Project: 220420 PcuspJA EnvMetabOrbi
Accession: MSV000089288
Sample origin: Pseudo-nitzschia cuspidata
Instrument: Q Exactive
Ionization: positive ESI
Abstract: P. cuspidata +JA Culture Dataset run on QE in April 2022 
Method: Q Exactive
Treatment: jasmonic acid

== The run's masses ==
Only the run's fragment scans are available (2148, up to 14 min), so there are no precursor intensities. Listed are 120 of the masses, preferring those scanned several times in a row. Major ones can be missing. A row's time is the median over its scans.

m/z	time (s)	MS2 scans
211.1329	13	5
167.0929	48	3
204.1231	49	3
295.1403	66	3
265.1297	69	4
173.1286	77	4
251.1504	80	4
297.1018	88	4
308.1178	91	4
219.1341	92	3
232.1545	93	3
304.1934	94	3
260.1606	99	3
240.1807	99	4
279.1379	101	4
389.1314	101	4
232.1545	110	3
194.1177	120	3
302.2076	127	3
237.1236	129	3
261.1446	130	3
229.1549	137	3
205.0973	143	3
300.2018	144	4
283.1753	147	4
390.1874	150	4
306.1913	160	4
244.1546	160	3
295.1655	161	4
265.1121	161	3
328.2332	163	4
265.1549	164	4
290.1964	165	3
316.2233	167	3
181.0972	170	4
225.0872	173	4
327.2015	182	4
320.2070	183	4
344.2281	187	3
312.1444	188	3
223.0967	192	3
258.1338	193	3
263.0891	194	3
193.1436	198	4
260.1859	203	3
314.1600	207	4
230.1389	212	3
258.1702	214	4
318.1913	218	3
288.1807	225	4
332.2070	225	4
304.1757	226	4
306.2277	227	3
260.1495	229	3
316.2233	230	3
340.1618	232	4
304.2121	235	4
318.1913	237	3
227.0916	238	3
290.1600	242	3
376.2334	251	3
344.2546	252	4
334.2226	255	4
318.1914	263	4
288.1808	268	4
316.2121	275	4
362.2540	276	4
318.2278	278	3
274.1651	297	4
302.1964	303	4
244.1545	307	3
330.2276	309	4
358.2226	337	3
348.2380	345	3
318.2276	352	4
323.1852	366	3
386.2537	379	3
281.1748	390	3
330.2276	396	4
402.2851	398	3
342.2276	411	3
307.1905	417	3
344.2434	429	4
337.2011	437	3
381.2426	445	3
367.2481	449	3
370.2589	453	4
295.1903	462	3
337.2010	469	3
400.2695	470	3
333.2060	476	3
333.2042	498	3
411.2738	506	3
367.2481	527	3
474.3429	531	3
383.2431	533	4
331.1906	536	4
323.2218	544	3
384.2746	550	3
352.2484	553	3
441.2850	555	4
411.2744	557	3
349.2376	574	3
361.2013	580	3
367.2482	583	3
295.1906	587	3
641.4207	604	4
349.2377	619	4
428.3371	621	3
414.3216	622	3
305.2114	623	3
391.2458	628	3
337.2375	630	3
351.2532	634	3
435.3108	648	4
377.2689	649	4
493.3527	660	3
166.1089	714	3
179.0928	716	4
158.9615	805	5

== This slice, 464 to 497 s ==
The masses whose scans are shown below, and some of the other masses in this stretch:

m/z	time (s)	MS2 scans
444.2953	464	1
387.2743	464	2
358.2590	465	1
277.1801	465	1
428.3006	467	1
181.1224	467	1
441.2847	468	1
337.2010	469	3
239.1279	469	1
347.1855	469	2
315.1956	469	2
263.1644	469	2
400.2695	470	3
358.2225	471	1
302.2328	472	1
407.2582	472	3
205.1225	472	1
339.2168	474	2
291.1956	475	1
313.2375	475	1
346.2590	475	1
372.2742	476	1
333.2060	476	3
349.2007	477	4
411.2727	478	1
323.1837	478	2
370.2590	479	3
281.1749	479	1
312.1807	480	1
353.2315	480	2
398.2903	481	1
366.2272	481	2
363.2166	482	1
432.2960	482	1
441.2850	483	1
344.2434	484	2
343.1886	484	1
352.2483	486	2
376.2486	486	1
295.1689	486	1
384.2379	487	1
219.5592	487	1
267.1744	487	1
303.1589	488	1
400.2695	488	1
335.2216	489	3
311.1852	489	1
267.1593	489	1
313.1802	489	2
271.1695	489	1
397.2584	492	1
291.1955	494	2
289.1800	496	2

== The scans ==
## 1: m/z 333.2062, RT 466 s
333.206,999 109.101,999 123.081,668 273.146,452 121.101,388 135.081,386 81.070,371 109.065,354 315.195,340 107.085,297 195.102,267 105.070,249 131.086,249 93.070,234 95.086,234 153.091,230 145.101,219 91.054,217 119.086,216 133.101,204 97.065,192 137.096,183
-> Ion formula C20H29O4+; adduct and structure open. Confidence 1.00.
Peak formulas, by exact mass:
  81.070 C6H9+
  91.054 C7H7+
  93.070 C7H9+
  95.086 C7H11+
  97.065 C6H9O+
  105.070 C8H9+
  107.085 C8H11+
  109.065 C7H9O+
  109.101 C8H13+
  119.086 C9H11+
  131.086 C10H11+
  135.081 C9H11O+ (C11H18O3 lost)
  145.101 C11H13+ (C9H16O4 lost)
  153.091 C9H13O2+ (C11H16O2 lost)
  195.102 C11H15O3+ (C9H14O lost)
  315.195 C20H27O3+ (H2O lost)
  333.206 precursor

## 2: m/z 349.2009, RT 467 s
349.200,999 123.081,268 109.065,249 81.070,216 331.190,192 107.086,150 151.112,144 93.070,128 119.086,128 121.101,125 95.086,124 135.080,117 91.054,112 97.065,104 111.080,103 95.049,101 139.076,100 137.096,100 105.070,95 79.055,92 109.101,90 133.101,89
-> Likely formula C20H28O5 ([M+H]+, ion C20H29O5+). Confidence 0.82.
Peak formulas, by exact mass:
  79.055 C6H7+
  81.070 C6H9+
  91.054 C7H7+
  93.070 C7H9+
  95.049 C6H7O+
  95.086 C7H11+
  97.065 C6H9O+
  105.070 C8H9+
  107.086 C8H11+
  109.065 C7H9O+
  109.101 C8H13+
  111.080 C7H11O+
  119.086 C9H11+
  135.080 C9H11O+
  139.076 C8H11O2+
  151.112 C10H15O+ (C10H14O4 lost)
  331.190 C20H27O4+ (H2O lost)
  349.200 precursor

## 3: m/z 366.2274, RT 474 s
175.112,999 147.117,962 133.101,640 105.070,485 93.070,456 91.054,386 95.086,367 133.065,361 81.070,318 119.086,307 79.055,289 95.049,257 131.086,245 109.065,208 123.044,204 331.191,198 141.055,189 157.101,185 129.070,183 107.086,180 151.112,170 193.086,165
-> Likely formula C20H28O5 ([M+NH4]+, ion C20H32NO5+). Confidence 0.99.
Peak formulas, by exact mass:
  79.055 C6H7+
  81.070 C6H9+
  91.054 C7H7+
  93.070 C7H9+
  95.049 C6H7O+
  95.086 C7H11+
  105.070 C8H9+
  107.086 C8H11+
  109.065 C7H9O+
  119.086 C9H11+
  123.044 C7H7O2+
  129.070 C10H9+
  131.086 C10H11+
  133.065 C9H9O+
  141.055 C7H9O3+
  147.117 C11H15+
  151.112 C10H15O+
  157.101 C12H13+
  175.112 C12H15O+ (C8H17NO4 lost)
  193.086 C11H13O3+ (C9H19NO2 lost)
  331.191 C20H27O4+ (H2O + NH3 lost)

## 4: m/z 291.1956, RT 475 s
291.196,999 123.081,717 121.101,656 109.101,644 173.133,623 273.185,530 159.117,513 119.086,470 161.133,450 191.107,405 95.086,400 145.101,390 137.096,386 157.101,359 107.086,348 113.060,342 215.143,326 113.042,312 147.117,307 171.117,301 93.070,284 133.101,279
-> Ion formula C18H27O3+; adduct and structure open. Confidence 1.00.
Peak formulas, by exact mass:
  93.070 C7H9+ (C11H18O3 lost)
  95.086 C7H11+ (C11H16O3 lost)
  107.086 C8H11+ (C10H16O3 lost)
  109.101 C8H13+ (C10H14O3 lost)
  113.060 C6H9O2+ (C12H18O lost)
  119.086 C9H11+ (C9H16O3 lost)
  145.101 C11H13+ (C7H14O3 lost)
  147.117 C11H15+ (C7H12O3 lost)
  157.101 C12H13+ (C6H14O3 lost)
  159.117 C12H15+ (C6H12O3 lost)
  161.133 C12H17+ (C6H10O3 lost)
  171.117 C13H15+ (C5H12O3 lost)
  173.133 C13H17+ (C5H10O3 lost)
  191.107 C12H15O2+ (C6H12O lost)
  215.143 C15H19O+ (C3H8O2 lost)
  273.185 C18H25O2+ (H2O lost)
  291.196 precursor

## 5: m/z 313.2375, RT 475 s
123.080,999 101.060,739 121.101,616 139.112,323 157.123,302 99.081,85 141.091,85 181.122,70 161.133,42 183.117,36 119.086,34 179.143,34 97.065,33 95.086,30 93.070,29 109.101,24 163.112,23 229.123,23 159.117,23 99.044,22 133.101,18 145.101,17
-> Ion formula probably C18H33O4+. Confidence 0.79.
Peak formulas, by exact mass:
  99.081 C6H11O+
  101.060 C5H9O2+
  139.112 C9H15O+ (C9H18O3 lost)
  141.091 C8H13O2+ (C10H20O2 lost)
  157.123 C9H17O2+ (C9H16O2 lost)
  161.133 C12H17+
  181.122 C11H17O2+ (C7H16O2 lost)

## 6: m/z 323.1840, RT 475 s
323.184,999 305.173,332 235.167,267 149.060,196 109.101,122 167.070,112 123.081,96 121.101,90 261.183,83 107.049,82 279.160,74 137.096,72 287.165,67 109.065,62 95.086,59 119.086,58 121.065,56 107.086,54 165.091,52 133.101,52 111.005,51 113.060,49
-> Mass differences fit H2O to 305.173. Low-mass fragments fit 167.070 C9H11O3+, 165.091 C10H13O2+, 121.065 C8H9O+, 119.086 C9H11+, 113.060 C6H9O2+, 109.101 C8H13+, 109.065 C7H9O+, 107.086 C8H11+, 107.049 C7H7O+, 95.086 C7H11+. Candidate ion formulas, none certain: C16H28NaO5+ 0.20. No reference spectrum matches.

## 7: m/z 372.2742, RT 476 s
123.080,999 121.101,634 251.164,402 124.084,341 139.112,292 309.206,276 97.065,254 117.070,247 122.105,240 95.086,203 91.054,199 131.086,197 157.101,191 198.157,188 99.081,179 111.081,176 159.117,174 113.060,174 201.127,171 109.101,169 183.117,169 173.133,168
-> Low-mass fragments fit 173.133 C13H17+, 159.117 C12H15+, 157.101 C12H13+, 139.112 C9H15O+, 131.086 C10H11+, 117.070 C9H9+, 113.060 C6H9O2+, 111.081 C7H11O+, 109.101 C8H13+, 99.081 C6H11O+, 97.065 C6H9O+, 95.086 C7H11+, 91.054 C7H7+. Often a marker: 91.054 (benzyl or tropylium); isomers are possible. Candidate ion formulas, none certain: C20H38NO5+ 0.45. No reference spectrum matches.

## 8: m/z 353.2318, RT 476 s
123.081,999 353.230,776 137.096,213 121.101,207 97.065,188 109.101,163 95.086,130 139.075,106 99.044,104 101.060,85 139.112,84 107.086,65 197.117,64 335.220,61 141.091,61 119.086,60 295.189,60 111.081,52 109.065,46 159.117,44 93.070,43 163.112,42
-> Candidate ion formulas, none certain: C20H33O5+ 0.88. Under C20H33O5+: fragment formulas: 197.117 C11H17O3+, 163.112 C11H15O+, 159.117 C12H15+, 141.091 C8H13O2+, 139.112 C9H15O+, 139.075 C8H11O2+, 119.086 C9H11+, 111.081 C7H11O+, 109.101 C8H13+, 109.065 C7H9O+, 107.086 C8H11+, 101.060 C5H9O2+, 99.044 C5H7O2+, 97.065 C6H9O+, 95.086 C7H11+, 93.070 C7H9+. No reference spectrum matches. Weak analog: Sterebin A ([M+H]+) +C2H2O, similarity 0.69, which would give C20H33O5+.

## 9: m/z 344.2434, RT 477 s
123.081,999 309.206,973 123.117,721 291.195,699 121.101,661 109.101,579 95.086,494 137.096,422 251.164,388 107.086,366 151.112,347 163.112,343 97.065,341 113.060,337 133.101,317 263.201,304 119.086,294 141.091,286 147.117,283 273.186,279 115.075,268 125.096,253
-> Ion formula C18H34NO5+; adduct and structure open. Confidence 1.00.
Peak formulas, by exact mass:
  95.086 C7H11+
  97.065 C6H9O+
  107.086 C8H11+
  109.101 C8H13+
  113.060 C6H9O2+
  115.075 C6H11O2+
  119.086 C9H11+
  123.117 C9H15+
  125.096 C8H13O+
  141.091 C8H13O2+
  147.117 C11H15+
  151.112 C10H15O+ (C8H19NO4 lost)
  163.112 C11H15O+
  251.164 C15H23O3+
  263.201 C17H27O2+
  273.186 C18H25O2+
  291.195 C18H27O3+ (2 H2O + NH3 lost)
  309.206 C18H29O4+ (H2O + NH3 lost)

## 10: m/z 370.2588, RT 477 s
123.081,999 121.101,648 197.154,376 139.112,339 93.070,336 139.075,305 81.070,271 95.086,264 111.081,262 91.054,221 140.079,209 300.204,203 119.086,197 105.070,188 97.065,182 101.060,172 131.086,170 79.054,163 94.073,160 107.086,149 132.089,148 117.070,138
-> Ion formula probably C20H36NO5+. Confidence 0.89.
Peak formulas, by exact mass:
  79.054 C6H7+
  81.070 C6H9+
  91.054 C7H7+
  93.070 C7H9+
  95.086 C7H11+
  97.065 C6H9O+
  101.060 C5H9O2+
  105.070 C8H9+
  107.086 C8H11+
  111.081 C7H11O+
  117.070 C9H9+
  119.086 C9H11+
  131.086 C10H11+
  139.075 C8H11O2+
  139.112 C9H15O+
  197.154 C12H21O2+ (C8H15NO3 lost)

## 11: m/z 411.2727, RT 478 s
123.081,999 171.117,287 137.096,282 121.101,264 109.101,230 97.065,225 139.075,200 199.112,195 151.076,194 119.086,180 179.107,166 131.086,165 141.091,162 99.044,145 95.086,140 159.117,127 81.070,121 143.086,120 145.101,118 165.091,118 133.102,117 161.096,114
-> Low-mass fragments fit 171.117 C13H15+, 159.117 C12H15+, 151.076 C9H11O2+, 145.101 C11H13+, 143.086 C11H11+, 141.091 C8H13O2+, 139.075 C8H11O2+, 131.086 C10H11+, 119.086 C9H11+, 109.101 C8H13+, 99.044 C5H7O2+, 97.065 C6H9O+, 95.086 C7H11+, 81.070 C6H9+. Candidate ion formulas, none certain: C21H40NaO6+ 0.15. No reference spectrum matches.

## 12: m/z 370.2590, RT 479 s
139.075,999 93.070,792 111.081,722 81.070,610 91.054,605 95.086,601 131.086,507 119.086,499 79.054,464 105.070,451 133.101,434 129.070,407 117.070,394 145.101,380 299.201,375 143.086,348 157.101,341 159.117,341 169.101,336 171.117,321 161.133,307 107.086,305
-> Likely formula C20H32O5 ([M+NH4]+, ion C20H36NO5+). Confidence 0.97.
Ranked candidates for C20H32O5 [M+NH4]+:
  CCCCCC=CC=CC1CC(C(O)CC=CCCCC(=O)O)OO1 (8%)
  not listed (92%)
Peak formulas, by exact mass:
  79.054 C6H7+
  81.070 C6H9+
  91.054 C7H7+
  93.070 C7H9+
  95.086 C7H11+
  105.070 C8H9+
  107.086 C8H11+
  111.081 C7H11O+
  117.070 C9H9+
  119.086 C9H11+
  129.070 C10H9+
  131.086 C10H11+
  139.075 C8H11O2+
  143.086 C11H11+
  145.101 C11H13+
  157.101 C12H13+
  159.117 C12H15+
  161.133 C12H17+
  169.101 C13H13+
  171.117 C13H15+
  299.201 C20H27O2+

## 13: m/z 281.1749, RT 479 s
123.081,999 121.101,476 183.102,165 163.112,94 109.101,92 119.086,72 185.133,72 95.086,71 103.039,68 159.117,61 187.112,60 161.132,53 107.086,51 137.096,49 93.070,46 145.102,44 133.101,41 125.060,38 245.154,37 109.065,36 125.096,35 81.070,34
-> Ion formula C16H25O4+; adduct and structure open. Confidence 1.00.
Peak formulas, by exact mass:
  93.070 C7H9+ (C9H16O4 lost)
  95.086 C7H11+ (C9H14O4 lost)
  103.039 C4H7O3+ (C12H18O lost)
  107.086 C8H11+ (C8H14O4 lost)
  109.101 C8H13+ (C8H12O4 lost)
  119.086 C9H11+ (C7H14O4 lost)
  145.102 C11H13+ (C5H12O4 lost)
  159.117 C12H15+ (C4H10O4 lost)
  161.132 C12H17+ (C4H8O4 lost)
  163.112 C11H15O+ (C5H10O3 lost)
  183.102 C10H15O3+ (C6H10O lost)
  185.133 C14H17+
  187.112 C13H15O+

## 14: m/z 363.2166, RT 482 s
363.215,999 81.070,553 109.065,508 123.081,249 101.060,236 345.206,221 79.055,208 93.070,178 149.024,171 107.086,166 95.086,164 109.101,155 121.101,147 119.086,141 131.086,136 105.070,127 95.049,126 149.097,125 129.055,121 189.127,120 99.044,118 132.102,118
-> Likely formula C21H30O5 ([M+H]+, ion C21H31O5+). Confidence 0.71.
Peak formulas, by exact mass:
  79.055 C6H7+
  81.070 C6H9+
  93.070 C7H9+
  95.049 C6H7O+
  95.086 C7H11+
  99.044 C5H7O2+
  101.060 C5H9O2+
  105.070 C8H9+
  107.086 C8H11+
  109.065 C7H9O+
  109.101 C8H13+
  119.086 C9H11+
  129.055 C6H9O3+
  131.086 C10H11+
  149.024 C8H5O3+
  149.097 C10H13O+
  189.127 C13H17O+ (C8H14O4 lost)
  345.206 C21H29O4+ (H2O lost)
  363.215 precursor

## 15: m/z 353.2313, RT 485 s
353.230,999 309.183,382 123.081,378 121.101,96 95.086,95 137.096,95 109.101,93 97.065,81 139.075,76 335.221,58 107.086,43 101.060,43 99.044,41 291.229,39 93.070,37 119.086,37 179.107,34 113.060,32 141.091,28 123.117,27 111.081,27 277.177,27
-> Mass differences fit H2O to 335.221. Low-mass fragments fit 141.091 C8H13O2+, 139.075 C8H11O2+, 123.117 C9H15+, 119.086 C9H11+, 113.060 C6H9O2+, 111.081 C7H11O+, 109.101 C8H13+, 107.086 C8H11+, 101.060 C5H9O2+, 99.044 C5H7O2+, 97.065 C6H9O+, 95.086 C7H11+, 93.070 C7H9+. No formula scored well. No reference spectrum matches.

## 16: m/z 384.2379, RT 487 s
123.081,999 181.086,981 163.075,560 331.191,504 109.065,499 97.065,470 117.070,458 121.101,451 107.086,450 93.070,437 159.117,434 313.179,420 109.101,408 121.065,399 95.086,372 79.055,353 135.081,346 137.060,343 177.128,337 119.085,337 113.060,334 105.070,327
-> Likely formula C20H30O6 ([M+NH4]+, ion C20H34NO6+). Confidence 0.99.
Peak formulas, by exact mass:
  79.055 C6H7+
  93.070 C7H9+
  95.086 C7H11+
  97.065 C6H9O+
  105.070 C8H9+
  107.086 C8H11+
  109.065 C7H9O+
  109.101 C8H13+
  113.060 C6H9O2+
  117.070 C9H9+
  119.085 C9H11+
  121.065 C8H9O+
  135.081 C9H11O+
  137.060 C8H9O2+
  159.117 C12H15+
  163.075 C10H11O2+
  177.128 C12H17O+
  181.086 C10H13O3+
  313.179 C20H25O3+
  331.191 C20H27O4+ (2 H2O + NH3 lost)

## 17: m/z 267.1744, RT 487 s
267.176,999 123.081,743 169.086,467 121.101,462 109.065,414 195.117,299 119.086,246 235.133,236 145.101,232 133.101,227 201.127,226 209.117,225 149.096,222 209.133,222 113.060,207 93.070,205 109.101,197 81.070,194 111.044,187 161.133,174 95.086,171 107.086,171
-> Low-mass fragments fit 161.133 C12H17+, 149.096 C10H13O+, 145.101 C11H13+, 119.086 C9H11+, 109.101 C8H13+, 109.065 C7H9O+, 107.086 C8H11+, 95.086 C7H11+, 93.070 C7H9+, 81.070 C6H9+. No formula scored well. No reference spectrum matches.

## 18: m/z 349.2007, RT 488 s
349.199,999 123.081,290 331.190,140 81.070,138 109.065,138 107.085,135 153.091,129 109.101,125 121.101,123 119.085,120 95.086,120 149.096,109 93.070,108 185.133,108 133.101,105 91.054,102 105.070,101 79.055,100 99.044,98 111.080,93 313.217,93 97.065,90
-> Ion formula C20H29O5+; adduct and structure open. Confidence 1.00.
Peak formulas, by exact mass:
  79.055 C6H7+
  81.070 C6H9+
  91.054 C7H7+
  93.070 C7H9+
  95.086 C7H11+
  97.065 C6H9O+
  99.044 C5H7O2+
  105.070 C8H9+
  107.085 C8H11+
  109.065 C7H9O+
  109.101 C8H13+
  111.080 C7H11O+
  119.085 C9H11+
  149.096 C10H13O+
  153.091 C9H13O2+ (C11H16O3 lost)
  185.133 C14H17+ (C6H12O5 lost)
  331.190 C20H27O4+ (H2O lost)
  349.199 precursor

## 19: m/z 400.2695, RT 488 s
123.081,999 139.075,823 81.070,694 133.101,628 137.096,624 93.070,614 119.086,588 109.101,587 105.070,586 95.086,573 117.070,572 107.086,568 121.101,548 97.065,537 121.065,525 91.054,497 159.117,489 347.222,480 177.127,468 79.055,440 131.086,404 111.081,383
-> Ion formula C21H38NO6+; adduct and structure open. Confidence 0.98.
Peak formulas, by exact mass:
  79.055 C6H7+
  81.070 C6H9+
  91.054 C7H7+
  93.070 C7H9+
  95.086 C7H11+
  97.065 C6H9O+
  105.070 C8H9+
  107.086 C8H11+
  109.101 C8H13+
  111.081 C7H11O+
  117.070 C9H9+
  119.086 C9H11+
  121.065 C8H9O+
  131.086 C10H11+
  139.075 C8H11O2+
  159.117 C12H15+
  177.127 C12H17O+
  347.222 C21H31O4+ (2 H2O + NH3 lost)

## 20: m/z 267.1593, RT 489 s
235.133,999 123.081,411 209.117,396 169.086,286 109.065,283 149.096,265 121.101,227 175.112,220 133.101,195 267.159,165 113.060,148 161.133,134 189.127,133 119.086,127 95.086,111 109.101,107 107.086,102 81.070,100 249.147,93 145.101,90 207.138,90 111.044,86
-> Ion formula C15H23O4+; adduct and structure open. Confidence 1.00.
Peak formulas, by exact mass:
  81.070 C6H9+ (C9H14O4 lost)
  95.086 C7H11+ (C8H12O4 lost)
  107.086 C8H11+ (C7H12O4 lost)
  109.065 C7H9O+ (C8H14O3 lost)
  109.101 C8H13+ (C7H10O4 lost)
  111.044 C6H7O2+ (C9H16O2 lost)
  113.060 C6H9O2+ (C9H14O2 lost)
  119.086 C9H11+ (C6H12O4 lost)
  145.101 C11H13+ (C4H10O4 lost)
  149.096 C10H13O+ (C5H10O3 lost)
  161.133 C12H17+ (C3H6O4 lost)
  169.086 C9H13O3+ (C6H10O lost)
  175.112 C12H15O+ (C3H8O3 lost)
  189.127 C13H17O+ (C2H6O3 lost)
  207.138 C13H19O2+ (C2H4O2 lost)
  209.117 C12H17O3+ (C3H6O lost)
  235.133 C14H19O3+ (CH4O lost)
  267.159 precursor

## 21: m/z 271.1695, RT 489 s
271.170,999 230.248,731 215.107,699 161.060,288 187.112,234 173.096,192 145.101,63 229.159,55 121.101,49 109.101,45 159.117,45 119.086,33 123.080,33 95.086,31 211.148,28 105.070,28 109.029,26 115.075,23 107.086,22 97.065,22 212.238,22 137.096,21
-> Ion formula C18H23O2+; adduct and structure open. Confidence 1.00.
Peak formulas, by exact mass:
  95.086 C7H11+ (C11H12O2 lost)
  109.101 C8H13+ (C10H10O2 lost)
  119.086 C9H11+ (C9H12O2 lost)
  145.101 C11H13+ (C7H10O2 lost)
  159.117 C12H15+ (C6H8O2 lost)
  161.060 C10H9O2+ (C8H14 lost)
  173.096 C12H13O+ (C6H10O lost)
  187.112 C13H15O+ (C5H8O lost)
  215.107 C14H15O2+ (C4H8 lost)
  229.159 C16H21O+ (C2H2O lost)
  271.170 precursor

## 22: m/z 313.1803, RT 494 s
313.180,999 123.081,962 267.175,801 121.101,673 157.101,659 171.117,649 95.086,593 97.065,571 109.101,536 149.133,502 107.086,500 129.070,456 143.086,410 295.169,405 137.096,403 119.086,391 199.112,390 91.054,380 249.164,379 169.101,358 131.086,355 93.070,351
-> Ion formula C20H25O3+; adduct and structure open. Confidence 1.00.
Peak formulas, by exact mass:
  91.054 C7H7+
  93.070 C7H9+
  95.086 C7H11+
  97.065 C6H9O+
  107.086 C8H11+
  109.101 C8H13+
  119.086 C9H11+ (C11H14O3 lost)
  129.070 C10H9+ (C10H16O3 lost)
  131.086 C10H11+ (C10H14O3 lost)
  143.086 C11H11+ (C9H14O3 lost)
  149.133 C11H17+ (C9H8O3 lost)
  157.101 C12H13+ (C8H12O3 lost)
  169.101 C13H13+ (C7H12O3 lost)
  171.117 C13H15+ (C7H10O3 lost)
  199.112 C14H15O+ (C6H10O2 lost)
  249.164 C19H21+ (CH2O2 + H2O lost)
  267.175 C19H23O+ (CH2O2 lost)
  295.169 C20H23O2+ (H2O lost)
  313.180 precursor

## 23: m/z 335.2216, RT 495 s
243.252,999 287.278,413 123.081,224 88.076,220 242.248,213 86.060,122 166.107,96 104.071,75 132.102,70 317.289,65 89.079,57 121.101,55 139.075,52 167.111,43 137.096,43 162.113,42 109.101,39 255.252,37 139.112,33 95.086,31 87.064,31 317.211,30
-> Ion formula C20H31O4+; adduct and structure open. This scan alone may not settle the call.

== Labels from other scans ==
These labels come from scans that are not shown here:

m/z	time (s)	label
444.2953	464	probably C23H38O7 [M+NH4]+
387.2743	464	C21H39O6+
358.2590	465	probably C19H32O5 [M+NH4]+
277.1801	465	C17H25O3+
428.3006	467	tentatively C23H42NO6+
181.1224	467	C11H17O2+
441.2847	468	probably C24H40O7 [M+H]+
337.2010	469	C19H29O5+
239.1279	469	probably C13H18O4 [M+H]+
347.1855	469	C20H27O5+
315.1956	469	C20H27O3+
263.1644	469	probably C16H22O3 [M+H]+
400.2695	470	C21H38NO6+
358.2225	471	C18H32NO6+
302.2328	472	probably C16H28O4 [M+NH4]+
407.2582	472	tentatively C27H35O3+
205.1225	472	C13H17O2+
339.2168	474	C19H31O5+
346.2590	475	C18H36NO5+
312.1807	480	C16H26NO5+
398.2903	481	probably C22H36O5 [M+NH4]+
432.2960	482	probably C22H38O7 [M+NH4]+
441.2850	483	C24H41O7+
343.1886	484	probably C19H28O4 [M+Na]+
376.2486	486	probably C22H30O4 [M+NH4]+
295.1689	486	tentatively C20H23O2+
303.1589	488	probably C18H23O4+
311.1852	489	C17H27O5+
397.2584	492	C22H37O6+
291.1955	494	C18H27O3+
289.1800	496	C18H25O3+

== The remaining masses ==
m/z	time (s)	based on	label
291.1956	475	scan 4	C18H27O3+
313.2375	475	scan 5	tentatively C18H33O4+
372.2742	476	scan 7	unknown
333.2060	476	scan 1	C20H29O4+
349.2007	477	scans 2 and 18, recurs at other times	probably C20H28O5 [M+H]+ (perhaps background, or a peak's tail)
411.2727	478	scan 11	unknown
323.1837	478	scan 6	unknown
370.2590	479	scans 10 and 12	probably C20H32O5 [M+NH4]+
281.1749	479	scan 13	C16H25O4+
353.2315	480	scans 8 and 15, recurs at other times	unknown (perhaps background, or a peak's tail)
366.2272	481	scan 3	probably C20H28O5 [M+NH4]+
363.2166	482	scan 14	probably C21H30O5 [M+H]+
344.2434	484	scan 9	C18H34NO5+
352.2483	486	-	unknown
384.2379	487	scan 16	probably C20H30O6 [M+NH4]+
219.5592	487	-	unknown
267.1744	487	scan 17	unknown
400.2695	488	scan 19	C21H38NO6+
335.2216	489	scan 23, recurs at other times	probably C20H31O4+ (perhaps background, or a peak's tail)
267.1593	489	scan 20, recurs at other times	C15H23O4+ (perhaps background, or a peak's tail)
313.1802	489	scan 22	C20H25O3+
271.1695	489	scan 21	C18H23O2+